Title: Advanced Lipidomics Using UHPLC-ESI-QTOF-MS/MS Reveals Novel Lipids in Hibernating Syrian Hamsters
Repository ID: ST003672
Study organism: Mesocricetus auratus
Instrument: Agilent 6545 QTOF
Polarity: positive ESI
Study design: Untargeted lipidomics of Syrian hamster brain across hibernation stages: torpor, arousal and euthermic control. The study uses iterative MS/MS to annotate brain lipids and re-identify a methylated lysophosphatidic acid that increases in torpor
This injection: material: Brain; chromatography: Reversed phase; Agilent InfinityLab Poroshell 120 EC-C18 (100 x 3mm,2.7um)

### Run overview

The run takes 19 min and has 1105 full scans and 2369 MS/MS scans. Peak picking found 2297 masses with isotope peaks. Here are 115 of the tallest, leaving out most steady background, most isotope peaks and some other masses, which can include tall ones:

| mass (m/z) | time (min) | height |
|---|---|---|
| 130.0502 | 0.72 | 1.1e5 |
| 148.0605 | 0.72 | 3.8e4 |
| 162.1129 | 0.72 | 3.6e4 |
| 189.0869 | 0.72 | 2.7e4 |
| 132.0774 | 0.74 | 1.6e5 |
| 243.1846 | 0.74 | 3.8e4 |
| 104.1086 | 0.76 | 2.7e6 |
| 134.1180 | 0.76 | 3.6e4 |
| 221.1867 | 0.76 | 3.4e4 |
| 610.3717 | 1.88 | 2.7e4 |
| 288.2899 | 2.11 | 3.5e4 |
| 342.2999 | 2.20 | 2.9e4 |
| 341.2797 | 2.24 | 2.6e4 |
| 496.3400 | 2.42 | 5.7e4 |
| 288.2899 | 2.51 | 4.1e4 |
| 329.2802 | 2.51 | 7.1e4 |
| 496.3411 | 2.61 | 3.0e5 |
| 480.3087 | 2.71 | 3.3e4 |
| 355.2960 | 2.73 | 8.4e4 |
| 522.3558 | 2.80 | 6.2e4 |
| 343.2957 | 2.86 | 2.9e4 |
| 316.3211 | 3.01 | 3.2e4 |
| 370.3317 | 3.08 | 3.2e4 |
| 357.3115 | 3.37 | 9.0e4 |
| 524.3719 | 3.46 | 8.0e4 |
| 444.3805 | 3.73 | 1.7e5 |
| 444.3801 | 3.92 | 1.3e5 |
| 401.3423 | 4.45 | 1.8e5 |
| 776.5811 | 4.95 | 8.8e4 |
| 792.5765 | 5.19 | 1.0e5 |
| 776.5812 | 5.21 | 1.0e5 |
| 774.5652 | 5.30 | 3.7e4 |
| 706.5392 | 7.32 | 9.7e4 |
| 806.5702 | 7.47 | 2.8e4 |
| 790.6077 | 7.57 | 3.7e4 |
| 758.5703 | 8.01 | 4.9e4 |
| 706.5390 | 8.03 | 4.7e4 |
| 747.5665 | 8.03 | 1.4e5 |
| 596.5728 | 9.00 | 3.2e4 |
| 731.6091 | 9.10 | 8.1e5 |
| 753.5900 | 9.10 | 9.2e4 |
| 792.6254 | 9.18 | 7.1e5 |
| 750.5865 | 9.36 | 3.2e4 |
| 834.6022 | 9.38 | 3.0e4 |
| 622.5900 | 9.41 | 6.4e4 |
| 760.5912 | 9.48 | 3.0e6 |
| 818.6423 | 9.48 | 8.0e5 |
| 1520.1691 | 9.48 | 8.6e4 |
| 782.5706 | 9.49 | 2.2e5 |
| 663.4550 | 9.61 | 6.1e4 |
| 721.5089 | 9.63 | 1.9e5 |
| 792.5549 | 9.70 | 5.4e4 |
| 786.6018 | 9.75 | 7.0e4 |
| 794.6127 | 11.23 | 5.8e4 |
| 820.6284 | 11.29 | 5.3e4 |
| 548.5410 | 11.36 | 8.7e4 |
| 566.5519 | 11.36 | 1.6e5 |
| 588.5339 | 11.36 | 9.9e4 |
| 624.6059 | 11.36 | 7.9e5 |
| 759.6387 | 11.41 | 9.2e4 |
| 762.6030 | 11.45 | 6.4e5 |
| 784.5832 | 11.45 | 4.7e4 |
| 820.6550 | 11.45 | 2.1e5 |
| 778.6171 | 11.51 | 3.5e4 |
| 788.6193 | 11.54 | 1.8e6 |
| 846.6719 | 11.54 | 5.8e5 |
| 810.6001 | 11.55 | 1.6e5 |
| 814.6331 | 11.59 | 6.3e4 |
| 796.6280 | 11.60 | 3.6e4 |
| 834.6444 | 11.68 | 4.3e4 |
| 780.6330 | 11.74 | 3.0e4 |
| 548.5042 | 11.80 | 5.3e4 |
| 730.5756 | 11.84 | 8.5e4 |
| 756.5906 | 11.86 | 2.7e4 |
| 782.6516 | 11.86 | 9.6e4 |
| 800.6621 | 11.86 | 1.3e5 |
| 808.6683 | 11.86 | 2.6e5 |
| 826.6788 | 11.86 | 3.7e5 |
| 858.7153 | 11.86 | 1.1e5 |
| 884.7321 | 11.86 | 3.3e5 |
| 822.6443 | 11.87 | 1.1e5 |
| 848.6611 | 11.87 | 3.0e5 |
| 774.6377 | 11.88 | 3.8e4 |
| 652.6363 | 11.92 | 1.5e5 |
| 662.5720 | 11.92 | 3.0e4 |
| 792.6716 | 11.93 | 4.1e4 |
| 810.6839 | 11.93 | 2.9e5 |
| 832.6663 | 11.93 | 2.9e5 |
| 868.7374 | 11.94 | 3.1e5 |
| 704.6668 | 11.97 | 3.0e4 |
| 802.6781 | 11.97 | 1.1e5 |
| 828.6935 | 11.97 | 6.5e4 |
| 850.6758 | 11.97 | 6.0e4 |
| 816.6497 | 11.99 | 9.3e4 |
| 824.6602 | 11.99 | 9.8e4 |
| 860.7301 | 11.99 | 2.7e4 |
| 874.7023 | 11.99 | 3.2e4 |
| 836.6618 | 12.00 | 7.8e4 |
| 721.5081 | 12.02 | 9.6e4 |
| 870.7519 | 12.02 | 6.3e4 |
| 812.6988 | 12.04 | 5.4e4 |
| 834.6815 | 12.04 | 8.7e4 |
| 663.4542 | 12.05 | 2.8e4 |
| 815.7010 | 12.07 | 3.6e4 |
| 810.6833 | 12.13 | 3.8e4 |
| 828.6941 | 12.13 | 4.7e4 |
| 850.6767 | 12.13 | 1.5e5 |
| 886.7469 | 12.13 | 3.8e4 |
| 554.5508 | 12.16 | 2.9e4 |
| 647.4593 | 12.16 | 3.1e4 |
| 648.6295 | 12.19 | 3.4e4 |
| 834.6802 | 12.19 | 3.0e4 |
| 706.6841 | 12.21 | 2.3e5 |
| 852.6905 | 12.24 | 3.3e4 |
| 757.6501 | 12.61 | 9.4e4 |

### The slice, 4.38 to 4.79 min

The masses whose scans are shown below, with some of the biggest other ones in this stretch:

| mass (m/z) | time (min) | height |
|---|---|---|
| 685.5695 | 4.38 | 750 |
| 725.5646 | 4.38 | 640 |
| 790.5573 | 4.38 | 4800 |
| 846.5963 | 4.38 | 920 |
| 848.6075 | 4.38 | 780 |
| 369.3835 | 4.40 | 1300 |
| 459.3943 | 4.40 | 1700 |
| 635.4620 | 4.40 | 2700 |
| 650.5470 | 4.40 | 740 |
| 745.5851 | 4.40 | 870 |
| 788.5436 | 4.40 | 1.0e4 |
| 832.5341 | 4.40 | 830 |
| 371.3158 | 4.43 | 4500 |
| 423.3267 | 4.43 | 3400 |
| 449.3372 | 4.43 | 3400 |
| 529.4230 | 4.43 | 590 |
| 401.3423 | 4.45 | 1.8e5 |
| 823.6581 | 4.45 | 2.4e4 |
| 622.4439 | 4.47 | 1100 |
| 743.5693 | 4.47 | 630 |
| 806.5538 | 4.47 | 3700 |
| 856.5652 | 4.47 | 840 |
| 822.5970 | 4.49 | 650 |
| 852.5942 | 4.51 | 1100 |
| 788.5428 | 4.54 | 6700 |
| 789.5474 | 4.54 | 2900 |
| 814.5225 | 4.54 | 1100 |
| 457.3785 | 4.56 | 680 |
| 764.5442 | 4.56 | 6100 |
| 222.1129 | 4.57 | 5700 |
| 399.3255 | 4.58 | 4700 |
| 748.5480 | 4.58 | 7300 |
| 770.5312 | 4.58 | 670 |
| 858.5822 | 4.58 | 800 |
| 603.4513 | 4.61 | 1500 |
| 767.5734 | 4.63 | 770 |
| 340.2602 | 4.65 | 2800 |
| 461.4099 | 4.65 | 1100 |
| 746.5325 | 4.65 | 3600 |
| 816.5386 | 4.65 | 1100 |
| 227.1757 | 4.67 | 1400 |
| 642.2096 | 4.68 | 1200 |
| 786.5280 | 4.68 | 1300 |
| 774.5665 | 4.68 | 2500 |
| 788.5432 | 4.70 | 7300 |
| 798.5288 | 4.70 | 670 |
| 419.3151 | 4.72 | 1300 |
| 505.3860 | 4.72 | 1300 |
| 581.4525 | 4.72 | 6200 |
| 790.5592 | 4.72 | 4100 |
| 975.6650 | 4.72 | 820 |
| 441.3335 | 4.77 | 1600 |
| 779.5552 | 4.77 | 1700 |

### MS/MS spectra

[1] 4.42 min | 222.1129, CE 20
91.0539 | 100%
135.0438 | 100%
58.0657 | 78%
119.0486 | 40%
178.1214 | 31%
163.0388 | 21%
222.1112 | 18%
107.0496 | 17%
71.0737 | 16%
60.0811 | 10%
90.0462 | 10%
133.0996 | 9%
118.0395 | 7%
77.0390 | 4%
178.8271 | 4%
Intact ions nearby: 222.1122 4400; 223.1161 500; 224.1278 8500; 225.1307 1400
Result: Composition C12H16NO3+; not identified further.
Annotated peaks: 222.1112 precursor; 163.0388 C9H7O3+ (C3H9N lost); 135.0438 C8H7O2+ (C4H9NO lost); 119.0486 C8H7O+; 107.0496 C7H7O+; 91.0539 C7H7+; 77.0390 C6H5+; 60.0811 C3H10N+; 58.0657 C3H8N+

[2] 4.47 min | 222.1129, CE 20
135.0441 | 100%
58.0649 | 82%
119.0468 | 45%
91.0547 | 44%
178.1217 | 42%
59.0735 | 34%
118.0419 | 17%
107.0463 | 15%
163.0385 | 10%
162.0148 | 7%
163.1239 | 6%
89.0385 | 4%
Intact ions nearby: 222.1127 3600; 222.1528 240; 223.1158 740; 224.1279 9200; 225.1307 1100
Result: Composition C12H16NO3+; not identified further.
Annotated peaks: 178.1217 C11H16NO+ (CO2 lost); 163.0385 C9H7O3+ (C3H9N lost); 135.0441 C8H7O2+ (C4H9NO lost); 118.0419 C8H6O+•; 91.0547 C7H7+; 89.0385 C7H5+; 58.0649 C3H8N+

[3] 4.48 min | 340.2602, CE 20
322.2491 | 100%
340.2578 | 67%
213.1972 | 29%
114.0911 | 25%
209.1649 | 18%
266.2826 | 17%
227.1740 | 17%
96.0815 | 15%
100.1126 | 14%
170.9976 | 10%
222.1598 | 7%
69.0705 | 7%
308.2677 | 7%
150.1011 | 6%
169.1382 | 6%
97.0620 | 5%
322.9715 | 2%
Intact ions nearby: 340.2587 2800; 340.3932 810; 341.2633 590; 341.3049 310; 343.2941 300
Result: Ion C18H34N3O3+, likely [M+H]+ of C18H33N3O3; structure open.
Annotated peaks: 340.2578 precursor; 322.2491 C18H32N3O2+ (H2O lost); 222.1598 C12H20N3O+; 209.1649 C12H21N2O+; 114.0911 C6H12NO+; 100.1126 C6H14N+; 96.0815 C6H10N+; 69.0705 C5H9+
Chance of each structure for C18H33N3O3 [M+H]+: O=C1CCCCCNC(=O)CCCCCNC(=O)CCCCCN1, p=0.20; O=C1CCCCCNC(=O)CCCCC(=O)NCCCCCCN1 (in silico), p=0.15; something else, p=0.65

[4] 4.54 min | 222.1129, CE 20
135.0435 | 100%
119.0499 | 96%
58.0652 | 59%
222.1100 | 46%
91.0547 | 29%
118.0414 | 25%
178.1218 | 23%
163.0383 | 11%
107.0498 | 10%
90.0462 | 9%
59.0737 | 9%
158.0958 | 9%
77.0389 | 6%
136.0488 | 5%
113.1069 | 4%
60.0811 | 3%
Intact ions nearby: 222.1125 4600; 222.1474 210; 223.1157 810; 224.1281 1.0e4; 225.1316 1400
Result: Composition C12H16NO3+; not identified further.
Annotated peaks: 222.1100 precursor; 178.1218 C11H16NO+ (CO2 lost); 163.0383 C9H7O3+ (C3H9N lost); 158.0958 C11H12N+ (CH2O2 + H2O lost); 135.0435 C8H7O2+ (C4H9NO lost); 119.0499 C8H7O+; 118.0414 C8H6O+•; 107.0498 C7H7O+; 91.0547 C7H7+; 77.0389 C6H5+; 58.0652 C3H8N+

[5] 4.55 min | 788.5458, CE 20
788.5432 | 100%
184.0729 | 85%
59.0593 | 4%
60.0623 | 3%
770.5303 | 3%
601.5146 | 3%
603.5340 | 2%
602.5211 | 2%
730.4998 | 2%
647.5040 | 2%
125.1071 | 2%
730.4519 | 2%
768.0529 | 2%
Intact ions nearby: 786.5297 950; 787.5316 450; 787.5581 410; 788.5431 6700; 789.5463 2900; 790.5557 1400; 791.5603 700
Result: Composition C42H79NO10P+; not identified further. Class: Glycerophospholipids.
Annotated peaks: 788.5432 precursor; 184.0729 C5H15NO4P+

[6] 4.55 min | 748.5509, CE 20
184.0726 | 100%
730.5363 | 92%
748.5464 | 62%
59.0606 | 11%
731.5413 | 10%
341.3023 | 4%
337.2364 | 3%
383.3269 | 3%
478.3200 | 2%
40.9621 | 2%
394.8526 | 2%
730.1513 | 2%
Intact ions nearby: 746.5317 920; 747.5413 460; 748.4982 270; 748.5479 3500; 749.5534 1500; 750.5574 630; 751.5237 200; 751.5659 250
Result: Mass differences fit H2O to 730.5363. Fragments with one fitting formula: 59.0606 C2H7N2+.

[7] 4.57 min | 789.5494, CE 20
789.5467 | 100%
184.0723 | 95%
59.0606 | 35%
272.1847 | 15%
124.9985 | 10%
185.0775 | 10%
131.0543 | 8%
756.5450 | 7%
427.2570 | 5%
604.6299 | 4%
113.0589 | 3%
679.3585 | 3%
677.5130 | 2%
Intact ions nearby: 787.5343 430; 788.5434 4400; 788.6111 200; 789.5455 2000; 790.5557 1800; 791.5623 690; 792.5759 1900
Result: Composition C42H79NO10P+; not identified further. Class: Glycerophospholipids. What was isolated is the M+1 isotope of that ion.

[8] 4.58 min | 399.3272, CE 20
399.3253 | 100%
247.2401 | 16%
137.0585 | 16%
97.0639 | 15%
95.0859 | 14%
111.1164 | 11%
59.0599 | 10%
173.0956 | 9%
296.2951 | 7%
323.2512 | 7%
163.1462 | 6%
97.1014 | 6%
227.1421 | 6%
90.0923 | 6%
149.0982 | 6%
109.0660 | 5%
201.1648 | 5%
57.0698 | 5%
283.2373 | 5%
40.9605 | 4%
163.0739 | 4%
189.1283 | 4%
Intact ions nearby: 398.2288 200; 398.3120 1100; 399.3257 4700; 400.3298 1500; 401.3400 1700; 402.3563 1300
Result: Tentative composition C27H43O2+.

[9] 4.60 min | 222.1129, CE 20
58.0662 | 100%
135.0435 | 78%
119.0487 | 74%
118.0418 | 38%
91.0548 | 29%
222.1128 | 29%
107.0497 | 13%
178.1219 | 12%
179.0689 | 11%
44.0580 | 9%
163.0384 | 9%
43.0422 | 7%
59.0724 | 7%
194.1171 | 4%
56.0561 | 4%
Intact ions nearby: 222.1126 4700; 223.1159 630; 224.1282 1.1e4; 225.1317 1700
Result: Composition C12H16NO3+; not identified further.
Annotated peaks: 222.1128 precursor; 178.1219 C11H16NO+ (CO2 lost); 163.0384 C9H7O3+ (C3H9N lost); 135.0435 C8H7O2+ (C4H9NO lost); 119.0487 C8H7O+; 118.0418 C8H6O+•; 107.0497 C7H7O+; 91.0548 C7H7+

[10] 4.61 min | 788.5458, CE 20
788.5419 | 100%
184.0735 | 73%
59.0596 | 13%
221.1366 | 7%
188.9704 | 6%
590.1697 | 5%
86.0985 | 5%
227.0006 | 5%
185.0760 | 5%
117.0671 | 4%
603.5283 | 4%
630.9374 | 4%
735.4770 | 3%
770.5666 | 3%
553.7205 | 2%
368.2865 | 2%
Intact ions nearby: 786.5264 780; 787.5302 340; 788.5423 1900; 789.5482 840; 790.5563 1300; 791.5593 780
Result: Composition C42H79NO10P+; not identified further. Class: Glycerophospholipids.
Annotated peaks: 788.5419 precursor; 184.0735 C5H15NO4P+

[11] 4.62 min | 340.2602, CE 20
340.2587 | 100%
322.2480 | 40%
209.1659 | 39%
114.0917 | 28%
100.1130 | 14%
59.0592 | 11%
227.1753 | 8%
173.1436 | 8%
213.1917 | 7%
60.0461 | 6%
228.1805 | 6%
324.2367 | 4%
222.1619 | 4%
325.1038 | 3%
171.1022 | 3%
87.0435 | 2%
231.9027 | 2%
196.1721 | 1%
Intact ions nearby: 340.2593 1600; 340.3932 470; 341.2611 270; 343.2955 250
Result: Tentative composition C18H34N3O3+. The call may need more than this one scan.

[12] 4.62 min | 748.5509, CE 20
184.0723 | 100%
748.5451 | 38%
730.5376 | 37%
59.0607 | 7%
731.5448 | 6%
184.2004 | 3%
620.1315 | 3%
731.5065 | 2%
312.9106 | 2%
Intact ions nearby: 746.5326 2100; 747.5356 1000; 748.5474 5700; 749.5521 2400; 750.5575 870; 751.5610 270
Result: Mass differences fit H2O to 730.5376. Fragments with one fitting formula: 59.0607 C2H7N2+.

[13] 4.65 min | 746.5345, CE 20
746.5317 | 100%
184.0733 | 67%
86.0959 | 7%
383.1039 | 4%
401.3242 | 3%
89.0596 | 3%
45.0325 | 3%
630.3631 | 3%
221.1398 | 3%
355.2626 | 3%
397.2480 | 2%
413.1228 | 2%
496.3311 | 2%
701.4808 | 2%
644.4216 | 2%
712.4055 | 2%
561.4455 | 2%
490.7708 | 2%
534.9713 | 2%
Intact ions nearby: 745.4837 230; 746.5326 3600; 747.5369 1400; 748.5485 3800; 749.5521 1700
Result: Ion C40H77NO9P+, likely [M+H]+ of C40H76NO9P; structure open. Class: Glycerophospholipids.
Annotated peaks: 746.5317 precursor; 401.3242 C23H45O5+; 184.0733 C5H15NO4P+; 86.0959 C5H12N+; 45.0325 C2H5O+

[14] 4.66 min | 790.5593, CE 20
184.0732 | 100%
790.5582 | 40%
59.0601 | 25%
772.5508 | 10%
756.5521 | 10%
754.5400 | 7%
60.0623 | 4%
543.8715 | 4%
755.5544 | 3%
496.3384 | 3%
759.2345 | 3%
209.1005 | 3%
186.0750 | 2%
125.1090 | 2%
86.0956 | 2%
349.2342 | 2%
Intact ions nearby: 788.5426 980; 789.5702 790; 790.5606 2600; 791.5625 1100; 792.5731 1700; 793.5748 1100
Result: Composition C42H81NO10P+; not identified further. Class: Glycerophospholipids.
Annotated peaks: 790.5582 precursor; 772.5508 C42H79NO9P+ (H2O lost); 754.5400 C42H77NO8P+ (2 H2O lost); 184.0732 C5H15NO4P+

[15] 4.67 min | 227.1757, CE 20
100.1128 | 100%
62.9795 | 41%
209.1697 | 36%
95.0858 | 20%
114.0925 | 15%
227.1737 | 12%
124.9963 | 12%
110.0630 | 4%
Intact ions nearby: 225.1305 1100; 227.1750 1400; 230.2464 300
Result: Tentative composition C12H23N2O2+. The call may need more than this one scan.
Annotated peaks: 227.1737 precursor; 100.1128 C6H14N+; 95.0858 C7H11+

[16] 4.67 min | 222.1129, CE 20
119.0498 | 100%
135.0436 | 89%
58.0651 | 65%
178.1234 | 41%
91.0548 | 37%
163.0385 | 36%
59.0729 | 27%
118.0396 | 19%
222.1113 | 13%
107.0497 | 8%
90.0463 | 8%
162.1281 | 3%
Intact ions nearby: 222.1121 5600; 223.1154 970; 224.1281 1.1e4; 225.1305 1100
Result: Composition C12H16NO3+; not identified further.
Annotated peaks: 222.1113 precursor; 178.1234 C11H16NO+ (CO2 lost); 163.0385 C9H7O3+ (C3H9N lost); 135.0436 C8H7O2+ (C4H9NO lost); 119.0498 C8H7O+; 107.0497 C7H7O+; 91.0548 C7H7+; 58.0651 C3H8N+

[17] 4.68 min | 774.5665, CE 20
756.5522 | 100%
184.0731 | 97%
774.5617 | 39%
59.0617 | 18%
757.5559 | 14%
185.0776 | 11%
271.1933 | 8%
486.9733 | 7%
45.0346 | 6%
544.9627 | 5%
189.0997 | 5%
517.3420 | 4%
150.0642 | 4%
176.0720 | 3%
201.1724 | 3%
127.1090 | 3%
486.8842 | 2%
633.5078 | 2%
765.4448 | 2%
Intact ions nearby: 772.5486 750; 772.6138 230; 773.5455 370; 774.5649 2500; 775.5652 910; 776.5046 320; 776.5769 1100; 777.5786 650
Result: Tentative composition C42H81NO9P+. This ion alone may not settle the call.
Annotated peaks: 774.5617 precursor; 756.5522 C42H79NO8P+ (H2O lost); 184.0731 C5H15NO4P+

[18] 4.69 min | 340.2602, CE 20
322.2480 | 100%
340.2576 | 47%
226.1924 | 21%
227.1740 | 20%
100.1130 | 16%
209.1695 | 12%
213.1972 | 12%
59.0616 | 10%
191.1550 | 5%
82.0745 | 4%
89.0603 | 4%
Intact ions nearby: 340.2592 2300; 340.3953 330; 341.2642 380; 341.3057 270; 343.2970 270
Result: Mass differences fit H2O to 322.2480. Ranked ion formulas (unconfirmed): C18H34N3O3+, score 0.85. Top candidate: [M+H]+ of C18H33N3O3. If C18H34N3O3+: assigned ions: 322.2480 C18H32N3O2+, 191.1550 C12H19N2+.

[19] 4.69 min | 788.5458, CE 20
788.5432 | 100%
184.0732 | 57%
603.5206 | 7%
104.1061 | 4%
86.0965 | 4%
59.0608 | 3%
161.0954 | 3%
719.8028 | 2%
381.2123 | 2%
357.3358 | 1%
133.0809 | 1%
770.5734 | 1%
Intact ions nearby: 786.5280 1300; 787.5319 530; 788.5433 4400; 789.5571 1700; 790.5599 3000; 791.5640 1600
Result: Ion C42H79NO10P+, likely [M+H]+ of C42H78NO10P; structure open. Class: Glycerophospholipids.
Annotated peaks: 788.5432 precursor; 603.5206 C35H71O7+; 184.0732 C5H15NO4P+; 161.0954 C11H13O+; 104.1061 C5H14NO+; 86.0965 C5H12N+

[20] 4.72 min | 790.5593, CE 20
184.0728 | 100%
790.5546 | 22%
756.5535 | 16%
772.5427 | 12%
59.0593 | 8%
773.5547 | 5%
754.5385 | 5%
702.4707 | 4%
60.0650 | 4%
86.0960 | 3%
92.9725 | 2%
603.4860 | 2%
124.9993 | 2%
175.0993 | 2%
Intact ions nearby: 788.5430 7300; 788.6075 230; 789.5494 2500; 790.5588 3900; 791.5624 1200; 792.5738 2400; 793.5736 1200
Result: Tentative composition C42H81NO10P+.
Annotated peaks: 790.5546 precursor; 754.5385 C42H77NO8P+ (2 H2O lost); 184.0728 C5H15NO4P+

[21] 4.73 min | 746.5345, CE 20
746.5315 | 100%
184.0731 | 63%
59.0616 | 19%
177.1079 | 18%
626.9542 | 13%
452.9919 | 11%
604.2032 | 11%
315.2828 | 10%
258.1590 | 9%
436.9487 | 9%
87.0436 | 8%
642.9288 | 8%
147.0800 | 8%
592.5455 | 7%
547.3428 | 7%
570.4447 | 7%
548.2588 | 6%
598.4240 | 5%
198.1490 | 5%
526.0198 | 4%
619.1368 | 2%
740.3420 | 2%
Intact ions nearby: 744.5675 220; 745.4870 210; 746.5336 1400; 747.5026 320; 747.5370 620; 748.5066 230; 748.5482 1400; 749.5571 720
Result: Tentative composition C40H77NO9P+. This scan alone may not settle the call.

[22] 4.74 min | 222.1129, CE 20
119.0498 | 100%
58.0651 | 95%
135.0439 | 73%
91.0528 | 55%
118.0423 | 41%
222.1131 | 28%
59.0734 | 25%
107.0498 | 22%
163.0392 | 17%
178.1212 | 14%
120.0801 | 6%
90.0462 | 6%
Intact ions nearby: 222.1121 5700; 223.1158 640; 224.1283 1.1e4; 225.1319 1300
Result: Composition C12H16NO3+; not identified further.
Annotated peaks: 222.1131 precursor; 163.0392 C9H7O3+ (C3H9N lost); 135.0439 C8H7O2+ (C4H9NO lost); 120.0801 C8H10N+; 119.0498 C8H7O+; 107.0498 C7H7O+; 58.0651 C3H8N+

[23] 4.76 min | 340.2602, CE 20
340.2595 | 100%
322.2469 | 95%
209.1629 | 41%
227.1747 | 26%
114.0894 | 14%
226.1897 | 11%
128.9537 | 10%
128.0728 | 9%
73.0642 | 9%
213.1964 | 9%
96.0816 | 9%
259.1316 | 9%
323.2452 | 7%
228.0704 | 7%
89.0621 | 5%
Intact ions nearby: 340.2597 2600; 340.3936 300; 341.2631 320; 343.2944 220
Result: Tentative composition C18H34N3O3+. The call may need more than this one scan.

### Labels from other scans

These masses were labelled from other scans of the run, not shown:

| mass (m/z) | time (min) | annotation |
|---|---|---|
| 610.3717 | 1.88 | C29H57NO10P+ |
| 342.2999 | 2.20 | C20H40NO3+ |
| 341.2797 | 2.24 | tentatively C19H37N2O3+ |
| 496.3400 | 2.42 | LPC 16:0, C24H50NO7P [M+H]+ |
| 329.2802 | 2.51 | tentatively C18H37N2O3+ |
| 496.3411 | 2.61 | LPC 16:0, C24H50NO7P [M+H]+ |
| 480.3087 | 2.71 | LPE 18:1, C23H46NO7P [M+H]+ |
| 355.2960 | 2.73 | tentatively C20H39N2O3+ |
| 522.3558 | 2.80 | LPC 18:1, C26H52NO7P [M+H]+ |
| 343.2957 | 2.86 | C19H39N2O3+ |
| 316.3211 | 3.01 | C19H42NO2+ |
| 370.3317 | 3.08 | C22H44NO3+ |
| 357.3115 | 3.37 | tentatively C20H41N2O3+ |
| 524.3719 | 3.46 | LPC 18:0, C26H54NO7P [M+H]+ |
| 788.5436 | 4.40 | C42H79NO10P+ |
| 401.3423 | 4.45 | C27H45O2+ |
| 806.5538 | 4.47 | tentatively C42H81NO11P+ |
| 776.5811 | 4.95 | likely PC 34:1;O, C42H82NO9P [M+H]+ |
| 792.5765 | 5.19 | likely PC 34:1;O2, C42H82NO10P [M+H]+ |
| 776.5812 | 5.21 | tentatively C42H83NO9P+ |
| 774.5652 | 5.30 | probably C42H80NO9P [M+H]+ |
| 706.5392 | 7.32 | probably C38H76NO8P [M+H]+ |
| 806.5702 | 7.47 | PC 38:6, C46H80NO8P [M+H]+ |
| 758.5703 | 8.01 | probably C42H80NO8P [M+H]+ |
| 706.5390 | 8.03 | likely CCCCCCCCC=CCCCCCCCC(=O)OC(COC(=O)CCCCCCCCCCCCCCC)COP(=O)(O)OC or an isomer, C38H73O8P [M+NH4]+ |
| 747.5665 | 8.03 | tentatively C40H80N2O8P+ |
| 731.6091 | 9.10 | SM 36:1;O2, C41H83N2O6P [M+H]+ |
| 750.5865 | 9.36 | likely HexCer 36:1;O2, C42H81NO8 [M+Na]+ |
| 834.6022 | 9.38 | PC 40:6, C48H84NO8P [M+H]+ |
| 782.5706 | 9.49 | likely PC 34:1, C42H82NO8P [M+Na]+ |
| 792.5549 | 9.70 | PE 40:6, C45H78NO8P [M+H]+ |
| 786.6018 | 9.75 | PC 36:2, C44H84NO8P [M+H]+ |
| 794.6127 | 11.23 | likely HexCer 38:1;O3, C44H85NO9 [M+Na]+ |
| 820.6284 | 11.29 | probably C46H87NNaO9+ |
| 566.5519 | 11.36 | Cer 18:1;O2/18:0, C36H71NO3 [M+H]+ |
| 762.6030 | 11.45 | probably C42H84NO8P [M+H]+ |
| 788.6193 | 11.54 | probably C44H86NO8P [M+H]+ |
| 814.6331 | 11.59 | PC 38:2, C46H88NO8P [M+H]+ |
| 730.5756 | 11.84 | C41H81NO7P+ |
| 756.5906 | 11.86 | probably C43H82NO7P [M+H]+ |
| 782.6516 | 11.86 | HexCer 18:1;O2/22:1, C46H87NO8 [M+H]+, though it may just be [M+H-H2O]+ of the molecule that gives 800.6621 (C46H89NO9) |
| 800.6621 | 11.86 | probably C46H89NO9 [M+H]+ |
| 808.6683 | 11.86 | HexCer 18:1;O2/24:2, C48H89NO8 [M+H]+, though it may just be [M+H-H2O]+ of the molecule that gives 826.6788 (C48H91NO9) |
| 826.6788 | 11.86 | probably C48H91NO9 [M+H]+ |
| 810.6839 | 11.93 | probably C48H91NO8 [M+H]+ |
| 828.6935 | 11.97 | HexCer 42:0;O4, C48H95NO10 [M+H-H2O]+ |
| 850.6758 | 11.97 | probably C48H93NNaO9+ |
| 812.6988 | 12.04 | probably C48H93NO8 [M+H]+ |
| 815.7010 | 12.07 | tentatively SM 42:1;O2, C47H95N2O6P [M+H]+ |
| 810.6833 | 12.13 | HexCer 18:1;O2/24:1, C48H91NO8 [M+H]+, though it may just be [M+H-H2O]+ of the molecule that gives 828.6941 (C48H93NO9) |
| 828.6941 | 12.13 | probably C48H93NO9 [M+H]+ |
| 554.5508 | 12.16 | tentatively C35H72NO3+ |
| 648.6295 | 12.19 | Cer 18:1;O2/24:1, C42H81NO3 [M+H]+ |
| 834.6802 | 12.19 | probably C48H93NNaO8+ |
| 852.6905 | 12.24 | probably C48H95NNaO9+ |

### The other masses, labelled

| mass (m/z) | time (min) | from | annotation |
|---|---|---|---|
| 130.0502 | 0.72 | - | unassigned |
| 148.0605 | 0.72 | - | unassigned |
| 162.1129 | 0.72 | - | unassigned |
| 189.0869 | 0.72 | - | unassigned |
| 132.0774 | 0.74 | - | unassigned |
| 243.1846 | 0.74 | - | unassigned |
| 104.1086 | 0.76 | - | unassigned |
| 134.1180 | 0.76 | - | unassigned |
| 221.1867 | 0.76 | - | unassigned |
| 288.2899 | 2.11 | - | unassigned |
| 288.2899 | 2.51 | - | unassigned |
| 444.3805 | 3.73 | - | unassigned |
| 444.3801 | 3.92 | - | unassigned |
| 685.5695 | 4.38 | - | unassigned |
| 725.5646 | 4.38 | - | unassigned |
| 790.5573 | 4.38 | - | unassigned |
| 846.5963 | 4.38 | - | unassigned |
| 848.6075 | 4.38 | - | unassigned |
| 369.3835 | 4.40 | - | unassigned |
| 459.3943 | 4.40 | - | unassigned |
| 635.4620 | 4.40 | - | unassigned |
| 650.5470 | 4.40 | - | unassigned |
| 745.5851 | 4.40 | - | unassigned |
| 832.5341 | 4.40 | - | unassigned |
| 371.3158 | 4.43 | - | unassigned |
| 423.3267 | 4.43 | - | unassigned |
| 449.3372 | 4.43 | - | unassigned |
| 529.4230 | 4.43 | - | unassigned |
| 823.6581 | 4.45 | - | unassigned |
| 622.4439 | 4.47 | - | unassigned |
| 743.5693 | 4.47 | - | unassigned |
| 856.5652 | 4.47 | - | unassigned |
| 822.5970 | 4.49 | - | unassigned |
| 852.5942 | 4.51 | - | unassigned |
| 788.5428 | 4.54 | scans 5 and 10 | C42H79NO10P+ |
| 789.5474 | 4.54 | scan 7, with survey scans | probably an isotope peak of 788.5428 |
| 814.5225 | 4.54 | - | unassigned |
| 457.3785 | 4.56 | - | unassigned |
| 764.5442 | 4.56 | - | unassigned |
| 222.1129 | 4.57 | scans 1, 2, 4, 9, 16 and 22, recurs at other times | C12H16NO3+ (perhaps background, or a peak's tail) |
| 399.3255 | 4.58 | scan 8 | tentatively C27H43O2+ |
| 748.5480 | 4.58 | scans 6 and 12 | unassigned |
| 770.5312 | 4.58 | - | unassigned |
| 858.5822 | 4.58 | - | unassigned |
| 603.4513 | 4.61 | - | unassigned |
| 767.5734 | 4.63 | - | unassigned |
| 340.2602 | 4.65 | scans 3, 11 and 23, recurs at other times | probably C18H33N3O3 [M+H]+ (perhaps background, or a peak's tail) |
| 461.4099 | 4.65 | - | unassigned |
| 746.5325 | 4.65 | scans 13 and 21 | probably C40H76NO9P [M+H]+ |
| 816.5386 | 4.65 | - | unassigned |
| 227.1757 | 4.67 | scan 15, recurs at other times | tentatively C12H23N2O2+ (perhaps background, or a peak's tail) |
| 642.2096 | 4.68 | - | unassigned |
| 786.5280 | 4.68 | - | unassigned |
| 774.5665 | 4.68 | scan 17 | tentatively C42H81NO9P+ |
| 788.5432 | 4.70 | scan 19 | probably C42H78NO10P [M+H]+ |
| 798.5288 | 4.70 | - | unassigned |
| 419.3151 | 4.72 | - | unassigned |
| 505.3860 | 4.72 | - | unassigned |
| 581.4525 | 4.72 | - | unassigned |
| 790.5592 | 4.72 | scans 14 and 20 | C42H81NO10P+ |
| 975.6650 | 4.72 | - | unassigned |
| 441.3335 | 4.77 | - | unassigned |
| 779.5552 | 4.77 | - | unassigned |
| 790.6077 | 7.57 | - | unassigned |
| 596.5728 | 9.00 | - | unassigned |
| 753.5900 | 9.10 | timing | probably [M+Na]+ of the molecule that gives 731.6091 (SM 36:1;O2) |
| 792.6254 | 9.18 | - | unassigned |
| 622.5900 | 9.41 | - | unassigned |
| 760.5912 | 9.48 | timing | probably [M+H]+ of the molecule that gives 782.5706 (likely PC 34:1) |
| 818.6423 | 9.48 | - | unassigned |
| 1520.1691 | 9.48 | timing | probably [2M+H]+ of the molecule that gives 782.5706 (likely PC 34:1) |
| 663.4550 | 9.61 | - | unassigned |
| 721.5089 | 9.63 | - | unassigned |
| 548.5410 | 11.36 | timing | probably [M+H-H2O]+ of the molecule that gives 566.5519 (Cer 18:1;O2/18:0) |
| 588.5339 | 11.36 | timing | probably [M+Na]+ of the molecule that gives 566.5519 (Cer 18:1;O2/18:0) |
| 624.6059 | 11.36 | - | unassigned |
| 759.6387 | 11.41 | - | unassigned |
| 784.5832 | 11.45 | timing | probably [M+Na]+ of the molecule that gives 762.6030 (C42H84NO8P) |
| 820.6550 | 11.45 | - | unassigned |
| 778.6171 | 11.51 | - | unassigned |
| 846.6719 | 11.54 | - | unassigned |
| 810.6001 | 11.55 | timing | probably [M+Na]+ of the molecule that gives 788.6193 (C44H86NO8P) |
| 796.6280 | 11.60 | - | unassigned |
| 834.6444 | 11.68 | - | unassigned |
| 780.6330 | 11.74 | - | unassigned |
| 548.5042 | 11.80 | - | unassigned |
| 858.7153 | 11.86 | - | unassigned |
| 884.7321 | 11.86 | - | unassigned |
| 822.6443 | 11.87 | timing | probably [M+Na]+ of the molecule that gives 800.6621 (C46H89NO9) |
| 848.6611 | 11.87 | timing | probably [M+Na]+ of the molecule that gives 826.6788 (C48H91NO9) |
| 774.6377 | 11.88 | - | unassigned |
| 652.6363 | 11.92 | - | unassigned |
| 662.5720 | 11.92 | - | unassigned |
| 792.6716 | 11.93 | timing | probably [M+H-H2O]+ of the molecule that gives 810.6839 (C48H91NO8) |
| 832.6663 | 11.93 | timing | probably [M+Na]+ of the molecule that gives 810.6839 (C48H91NO8) |
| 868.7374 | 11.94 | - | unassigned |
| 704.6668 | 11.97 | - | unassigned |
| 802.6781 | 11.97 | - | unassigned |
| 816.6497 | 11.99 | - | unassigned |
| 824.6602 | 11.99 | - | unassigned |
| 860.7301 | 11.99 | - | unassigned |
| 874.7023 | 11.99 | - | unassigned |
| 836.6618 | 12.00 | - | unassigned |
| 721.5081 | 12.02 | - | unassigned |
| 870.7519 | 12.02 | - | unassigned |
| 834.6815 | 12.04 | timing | probably [M+Na]+ of the molecule that gives 812.6988 (C48H93NO8) |
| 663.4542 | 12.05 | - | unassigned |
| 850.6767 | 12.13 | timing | probably [M+Na]+ of the molecule that gives 828.6941 (C48H93NO9) |
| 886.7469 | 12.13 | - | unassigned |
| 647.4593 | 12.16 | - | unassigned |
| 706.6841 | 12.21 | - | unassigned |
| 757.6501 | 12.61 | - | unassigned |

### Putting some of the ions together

- At 9.10 min, 2 masses probably come from one molecule, SM 36:1;O2 (C41H83N2O6P): 731.6091 [M+H]+ and 753.5900 [M+Na]+.
- At 9.49 min, 3 masses probably come from one molecule, likely PC 34:1 (C42H82NO8P): 782.5706 [M+Na]+, 760.5912 [M+H]+ and 1520.1691 [2M+H]+.
- At 11.36 min, 3 masses probably come from one molecule, Cer 18:1;O2/18:0 (C36H71NO3): 566.5519 [M+H]+, 588.5339 [M+Na]+ and 548.5410 [M+H-H2O]+.
- At 11.45 min, 2 masses probably come from one molecule, C42H84NO8P: 762.6030 [M+H]+ and 784.5832 [M+Na]+.
- At 11.54 min, 2 masses probably come from one molecule, C44H86NO8P: 788.6193 [M+H]+ and 810.6001 [M+Na]+.
- At 11.86 min, 2 masses probably come from one molecule, C48H91NO9: 826.6788 [M+H]+ and 848.6611 [M+Na]+.
- At 11.86 min, 2 masses probably come from one molecule, C46H89NO9: 800.6621 [M+H]+ and 822.6443 [M+Na]+.
- At 11.93 min, 3 masses probably come from one molecule, C48H91NO8: 810.6839 [M+H]+, 832.6663 [M+Na]+ and 792.6716 [M+H-H2O]+.
- At 12.04 min, 2 masses probably come from one molecule, C48H93NO8: 812.6988 [M+H]+ and 834.6815 [M+Na]+.
- At 12.13 min, 2 masses probably come from one molecule, C48H93NO9: 828.6941 [M+H]+ and 850.6767 [M+Na]+.